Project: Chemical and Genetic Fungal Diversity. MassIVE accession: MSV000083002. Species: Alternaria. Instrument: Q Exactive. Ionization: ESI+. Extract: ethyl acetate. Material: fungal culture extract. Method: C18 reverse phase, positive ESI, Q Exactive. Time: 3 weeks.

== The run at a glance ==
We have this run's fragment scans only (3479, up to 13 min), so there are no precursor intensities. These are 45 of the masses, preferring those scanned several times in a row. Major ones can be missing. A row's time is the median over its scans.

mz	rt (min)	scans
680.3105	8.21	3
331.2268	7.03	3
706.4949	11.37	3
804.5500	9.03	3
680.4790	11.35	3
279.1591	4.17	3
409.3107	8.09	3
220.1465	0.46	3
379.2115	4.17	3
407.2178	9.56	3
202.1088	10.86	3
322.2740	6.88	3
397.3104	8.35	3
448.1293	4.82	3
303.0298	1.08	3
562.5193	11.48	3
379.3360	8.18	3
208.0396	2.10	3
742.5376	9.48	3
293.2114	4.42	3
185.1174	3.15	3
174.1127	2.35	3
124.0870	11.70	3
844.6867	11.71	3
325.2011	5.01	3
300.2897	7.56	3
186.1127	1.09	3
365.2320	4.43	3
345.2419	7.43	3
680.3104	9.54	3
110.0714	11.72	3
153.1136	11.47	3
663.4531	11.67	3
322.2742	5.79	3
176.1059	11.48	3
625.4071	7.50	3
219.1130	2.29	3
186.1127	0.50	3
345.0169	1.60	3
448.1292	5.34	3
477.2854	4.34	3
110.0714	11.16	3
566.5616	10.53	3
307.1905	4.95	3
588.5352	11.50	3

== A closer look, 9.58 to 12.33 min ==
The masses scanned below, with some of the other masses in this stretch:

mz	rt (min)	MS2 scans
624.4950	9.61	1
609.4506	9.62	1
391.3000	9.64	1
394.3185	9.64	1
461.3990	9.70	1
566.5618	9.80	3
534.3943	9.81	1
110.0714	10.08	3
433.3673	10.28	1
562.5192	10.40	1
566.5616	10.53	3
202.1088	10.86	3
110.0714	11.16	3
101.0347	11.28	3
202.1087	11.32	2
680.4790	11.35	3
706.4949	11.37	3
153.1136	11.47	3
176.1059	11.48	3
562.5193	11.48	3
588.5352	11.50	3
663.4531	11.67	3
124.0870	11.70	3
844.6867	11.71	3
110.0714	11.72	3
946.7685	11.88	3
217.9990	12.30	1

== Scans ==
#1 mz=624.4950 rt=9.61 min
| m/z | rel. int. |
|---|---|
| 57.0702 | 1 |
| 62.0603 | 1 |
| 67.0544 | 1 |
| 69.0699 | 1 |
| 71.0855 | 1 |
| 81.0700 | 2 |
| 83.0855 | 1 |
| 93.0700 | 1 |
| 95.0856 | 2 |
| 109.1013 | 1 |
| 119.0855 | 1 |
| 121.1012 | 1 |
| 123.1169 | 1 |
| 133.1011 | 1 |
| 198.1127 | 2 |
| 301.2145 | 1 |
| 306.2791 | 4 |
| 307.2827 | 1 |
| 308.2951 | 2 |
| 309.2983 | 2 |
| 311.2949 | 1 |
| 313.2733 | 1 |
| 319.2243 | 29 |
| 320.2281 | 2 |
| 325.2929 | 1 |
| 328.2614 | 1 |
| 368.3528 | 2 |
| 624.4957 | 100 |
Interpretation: Ion formula probably C38H67NNaO4+. This ion alone may not settle the call. Estimated probability 0.68.
Peak formulas, by exact mass:
  62.0603 C2H8NO+
  81.0700 C6H9+
  95.0856 C7H11+
  109.1013 C8H13+
  198.1127 C10H16NO3+
  301.2145 C18H30NaO2+
  306.2791 C20H36NO+
  308.2951 C20H38NO+
  319.2243 C18H32NaO3+
  368.3528 C23H46NO2+
  624.4957 C38H67NNaO4+ (precursor)

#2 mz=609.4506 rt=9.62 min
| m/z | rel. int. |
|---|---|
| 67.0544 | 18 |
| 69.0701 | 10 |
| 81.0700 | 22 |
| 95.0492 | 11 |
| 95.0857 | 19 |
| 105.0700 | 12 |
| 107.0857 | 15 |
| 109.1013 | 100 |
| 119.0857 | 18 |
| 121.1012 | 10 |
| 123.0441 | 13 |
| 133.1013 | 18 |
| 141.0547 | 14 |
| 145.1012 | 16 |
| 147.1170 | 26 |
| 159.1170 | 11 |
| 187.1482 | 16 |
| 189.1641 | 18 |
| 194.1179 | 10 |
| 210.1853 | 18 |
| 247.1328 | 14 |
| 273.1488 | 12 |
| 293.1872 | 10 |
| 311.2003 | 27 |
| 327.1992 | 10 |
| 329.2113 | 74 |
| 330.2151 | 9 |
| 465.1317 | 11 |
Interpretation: Ion formula probably C39H61O5+. This scan alone may not settle the call. Estimated probability 0.82.
Peak formulas, by exact mass:
  67.0544 C5H7+
  69.0701 C5H9+
  81.0700 C6H9+
  95.0492 C6H7O+
  95.0857 C7H11+
  105.0700 C8H9+
  107.0857 C8H11+
  109.1013 C8H13+
  119.0857 C9H11+
  123.0441 C7H7O2+
  133.1013 C10H13+
  141.0547 C7H9O3+
  145.1012 C11H13+
  147.1170 C11H15+
  159.1170 C12H15+
  187.1482 C14H19+
  189.1641 C14H21+
  247.1328 C15H19O3+
  273.1488 C17H21O3+
  311.2003 C21H27O2+
  329.2113 C21H29O3+

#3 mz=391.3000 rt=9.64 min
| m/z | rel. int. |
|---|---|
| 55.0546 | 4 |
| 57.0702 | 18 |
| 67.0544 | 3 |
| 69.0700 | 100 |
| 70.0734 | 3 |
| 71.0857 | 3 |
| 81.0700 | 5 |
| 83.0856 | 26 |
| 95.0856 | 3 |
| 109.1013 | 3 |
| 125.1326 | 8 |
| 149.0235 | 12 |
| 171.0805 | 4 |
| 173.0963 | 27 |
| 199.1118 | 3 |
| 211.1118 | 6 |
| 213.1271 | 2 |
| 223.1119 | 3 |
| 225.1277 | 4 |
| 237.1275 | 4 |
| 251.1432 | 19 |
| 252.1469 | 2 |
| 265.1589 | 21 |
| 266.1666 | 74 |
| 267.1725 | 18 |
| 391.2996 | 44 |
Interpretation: Ion formula probably C28H39O+. This ion alone may not settle the call. Estimated probability 0.58.
Peak formulas, by exact mass:
  57.0702 C4H9+
  69.0700 C5H9+
  81.0700 C6H9+
  83.0856 C6H11+
  125.1326 C9H17+
  171.0805 C12H11O+
  173.0963 C12H13O+
  211.1118 C15H15O+
  237.1275 C17H17O+
  251.1432 C18H19O+
  265.1589 C19H21O+
  266.1666 C19H22O+•
  391.2996 C28H39O+ (precursor)

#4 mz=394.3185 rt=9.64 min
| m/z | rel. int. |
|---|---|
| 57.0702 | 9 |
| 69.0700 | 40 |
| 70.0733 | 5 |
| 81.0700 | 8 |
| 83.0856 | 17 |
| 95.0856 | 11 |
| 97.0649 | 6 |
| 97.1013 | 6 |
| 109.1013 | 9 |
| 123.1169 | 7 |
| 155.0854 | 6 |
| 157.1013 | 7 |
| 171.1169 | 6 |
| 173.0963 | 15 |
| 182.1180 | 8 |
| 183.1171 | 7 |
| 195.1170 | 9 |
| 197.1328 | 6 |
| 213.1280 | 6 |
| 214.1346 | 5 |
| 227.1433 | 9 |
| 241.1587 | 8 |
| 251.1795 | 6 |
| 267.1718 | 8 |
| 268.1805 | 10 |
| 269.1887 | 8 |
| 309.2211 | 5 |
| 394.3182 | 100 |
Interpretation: Ion formula probably C28H41O+. The selected precursor is its M+1 isotope peak. Estimated probability 0.78.

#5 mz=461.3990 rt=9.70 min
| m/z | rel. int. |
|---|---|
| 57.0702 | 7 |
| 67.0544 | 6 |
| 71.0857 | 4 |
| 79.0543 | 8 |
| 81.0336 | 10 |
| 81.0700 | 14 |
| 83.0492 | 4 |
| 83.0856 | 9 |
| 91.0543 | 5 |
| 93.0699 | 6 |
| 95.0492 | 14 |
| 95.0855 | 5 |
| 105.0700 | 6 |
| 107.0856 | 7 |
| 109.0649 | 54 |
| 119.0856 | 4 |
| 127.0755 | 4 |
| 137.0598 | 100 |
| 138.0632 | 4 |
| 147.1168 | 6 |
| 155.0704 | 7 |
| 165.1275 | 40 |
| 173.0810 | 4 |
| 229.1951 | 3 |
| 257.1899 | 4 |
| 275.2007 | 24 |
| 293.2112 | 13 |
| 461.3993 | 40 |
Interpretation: Ion formula probably C30H53O3+. Estimated probability 0.62.
Peak formulas, by exact mass:
  57.0702 C4H9+
  67.0544 C5H7+
  71.0857 C5H11+
  79.0543 C6H7+
  81.0336 C5H5O+
  81.0700 C6H9+
  83.0492 C5H7O+
  83.0856 C6H11+
  91.0543 C7H7+
  93.0699 C7H9+
  95.0492 C6H7O+
  95.0855 C7H11+
  105.0700 C8H9+
  107.0856 C8H11+
  109.0649 C7H9O+
  137.0598 C8H9O2+
  147.1168 C11H15+
  155.0704 C8H11O3+
  165.1275 C11H17O+
  275.2007 C18H27O2+
  293.2112 C18H29O3+
  461.3993 C30H53O3+ (precursor)

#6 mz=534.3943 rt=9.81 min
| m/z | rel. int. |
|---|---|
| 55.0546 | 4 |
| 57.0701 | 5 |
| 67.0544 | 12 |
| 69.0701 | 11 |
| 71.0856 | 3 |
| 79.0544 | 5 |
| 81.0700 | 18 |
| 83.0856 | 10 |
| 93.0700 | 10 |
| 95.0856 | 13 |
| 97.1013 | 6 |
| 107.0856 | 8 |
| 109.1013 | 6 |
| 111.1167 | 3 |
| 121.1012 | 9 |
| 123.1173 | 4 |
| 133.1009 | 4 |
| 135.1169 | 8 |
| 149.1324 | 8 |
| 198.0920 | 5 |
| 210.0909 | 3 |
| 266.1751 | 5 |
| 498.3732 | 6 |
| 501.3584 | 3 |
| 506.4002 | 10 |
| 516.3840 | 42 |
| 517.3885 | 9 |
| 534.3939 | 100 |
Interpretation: Ion formula C35H52NO3+; adduct and structure open. Estimated probability 0.93.
Peak formulas, by exact mass:
  55.0546 C4H7+
  57.0701 C4H9+
  67.0544 C5H7+
  69.0701 C5H9+
  71.0856 C5H11+
  79.0544 C6H7+
  81.0700 C6H9+
  83.0856 C6H11+
  93.0700 C7H9+
  95.0856 C7H11+
  97.1013 C7H13+
  107.0856 C8H11+
  109.1013 C8H13+
  111.1167 C8H15+
  123.1173 C9H15+
  133.1009 C10H13+
  135.1169 C10H15+
  149.1324 C11H17+
  198.0920 C13H12NO+
  210.0909 C14H12NO+
  266.1751 C15H24NO3+
  498.3732 C35H48NO+ (loss of 2 H2O)
  506.4002 C34H52NO2+ (loss of CO)
  516.3840 C35H50NO2+ (loss of H2O)
  534.3939 C35H52NO3+ (precursor)

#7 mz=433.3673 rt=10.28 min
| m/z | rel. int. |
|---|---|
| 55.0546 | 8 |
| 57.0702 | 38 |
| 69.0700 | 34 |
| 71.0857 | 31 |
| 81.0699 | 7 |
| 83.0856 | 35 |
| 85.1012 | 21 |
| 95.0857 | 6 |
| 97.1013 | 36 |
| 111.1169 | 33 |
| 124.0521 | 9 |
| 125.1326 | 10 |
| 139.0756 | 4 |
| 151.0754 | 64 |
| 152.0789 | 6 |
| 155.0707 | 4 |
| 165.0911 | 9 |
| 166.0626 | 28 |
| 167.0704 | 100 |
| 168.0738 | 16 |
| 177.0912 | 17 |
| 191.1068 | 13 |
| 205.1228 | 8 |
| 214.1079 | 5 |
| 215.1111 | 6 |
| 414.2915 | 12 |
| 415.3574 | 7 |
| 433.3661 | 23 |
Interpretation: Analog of delta-Tocopherol (Cc1cc(O)cc2c1OC(C)(CCCC(C)CCCC(C)CCCC(C)C)CC2); mass difference +30.0106, +CH2O. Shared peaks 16, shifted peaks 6. Ion C28H49O3+, neutral C28H48O3. The scaffold is a hypothesis.
Peak formulas, by exact mass:
  55.0546 C4H7+
  57.0702 C4H9+
  69.0700 C5H9+
  71.0857 C5H11+
  81.0699 C6H9+
  83.0856 C6H11+
  85.1012 C6H13+
  95.0857 C7H11+
  97.1013 C7H13+
  111.1169 C8H15+
  139.0756 C8H11O2+
  151.0754 C9H11O2+
  165.0911 C10H13O2+
  166.0626 C9H10O3+•
  167.0704 C9H11O3+
  177.0912 C11H13O2+
  191.1068 C12H15O2+
  433.3661 C28H49O3+ (precursor)

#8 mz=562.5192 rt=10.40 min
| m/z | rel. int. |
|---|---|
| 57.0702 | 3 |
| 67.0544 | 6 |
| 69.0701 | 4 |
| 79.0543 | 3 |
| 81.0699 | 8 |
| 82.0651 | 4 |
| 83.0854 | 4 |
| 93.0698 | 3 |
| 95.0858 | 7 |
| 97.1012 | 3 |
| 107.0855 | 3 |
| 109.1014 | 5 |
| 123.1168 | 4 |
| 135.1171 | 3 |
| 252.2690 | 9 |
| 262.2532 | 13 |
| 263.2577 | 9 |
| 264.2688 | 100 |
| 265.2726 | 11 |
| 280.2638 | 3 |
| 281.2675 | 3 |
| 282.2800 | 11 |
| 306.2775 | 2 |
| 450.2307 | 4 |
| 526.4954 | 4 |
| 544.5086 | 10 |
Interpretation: [M+H]+ of Cer 18:1;O2/18:2, C36H67NO3 (rule-based lipid annotation).
Peak formulas, by exact mass:
  67.0544 C5H7+
  69.0701 C5H9+
  81.0699 C6H9+
  95.0858 C7H11+
  109.1014 C8H13+
  252.2690 C17H34N+
  262.2532 C18H32N+
  264.2688 C18H34N+
  282.2800 C18H36NO+
  544.5086 C36H66NO2+ (loss of H2O)

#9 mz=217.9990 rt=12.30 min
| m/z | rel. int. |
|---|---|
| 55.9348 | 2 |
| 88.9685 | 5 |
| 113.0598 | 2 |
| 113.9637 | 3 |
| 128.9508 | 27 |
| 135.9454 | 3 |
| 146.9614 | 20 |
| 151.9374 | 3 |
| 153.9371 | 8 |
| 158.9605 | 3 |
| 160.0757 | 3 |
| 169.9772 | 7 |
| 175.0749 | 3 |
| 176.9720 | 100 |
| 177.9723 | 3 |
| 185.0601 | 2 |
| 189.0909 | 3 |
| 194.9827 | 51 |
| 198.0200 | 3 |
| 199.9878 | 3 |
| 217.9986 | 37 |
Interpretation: Reads as inorganic or metal-containing ion. Estimated probability 0.80.

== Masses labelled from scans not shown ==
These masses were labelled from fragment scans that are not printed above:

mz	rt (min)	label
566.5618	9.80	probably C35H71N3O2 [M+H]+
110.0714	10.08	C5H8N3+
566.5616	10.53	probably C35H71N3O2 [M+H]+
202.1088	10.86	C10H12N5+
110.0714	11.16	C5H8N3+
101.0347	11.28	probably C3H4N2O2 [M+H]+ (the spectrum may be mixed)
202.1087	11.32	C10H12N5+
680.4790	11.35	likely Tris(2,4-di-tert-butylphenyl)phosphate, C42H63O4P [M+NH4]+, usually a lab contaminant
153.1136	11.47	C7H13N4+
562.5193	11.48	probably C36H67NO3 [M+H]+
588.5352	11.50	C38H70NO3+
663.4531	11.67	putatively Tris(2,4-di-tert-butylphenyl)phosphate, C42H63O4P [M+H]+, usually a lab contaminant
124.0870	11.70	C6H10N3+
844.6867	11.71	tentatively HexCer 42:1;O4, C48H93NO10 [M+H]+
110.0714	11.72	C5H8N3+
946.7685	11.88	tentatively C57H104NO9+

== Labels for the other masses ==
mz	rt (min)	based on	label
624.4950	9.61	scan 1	tentatively C38H67NNaO4+
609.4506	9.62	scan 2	tentatively C39H61O5+
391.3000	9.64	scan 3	tentatively C28H39O+
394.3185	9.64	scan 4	perhaps an isotope peak of C28H41O+
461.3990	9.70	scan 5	tentatively C30H53O3+
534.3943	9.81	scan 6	C35H52NO3+
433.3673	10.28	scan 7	C28H49O3+
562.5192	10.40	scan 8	Cer 18:1;O2/18:2, C36H67NO3 [M+H]+
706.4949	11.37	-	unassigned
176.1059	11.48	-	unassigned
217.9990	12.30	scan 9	probably an inorganic or metal-containing ion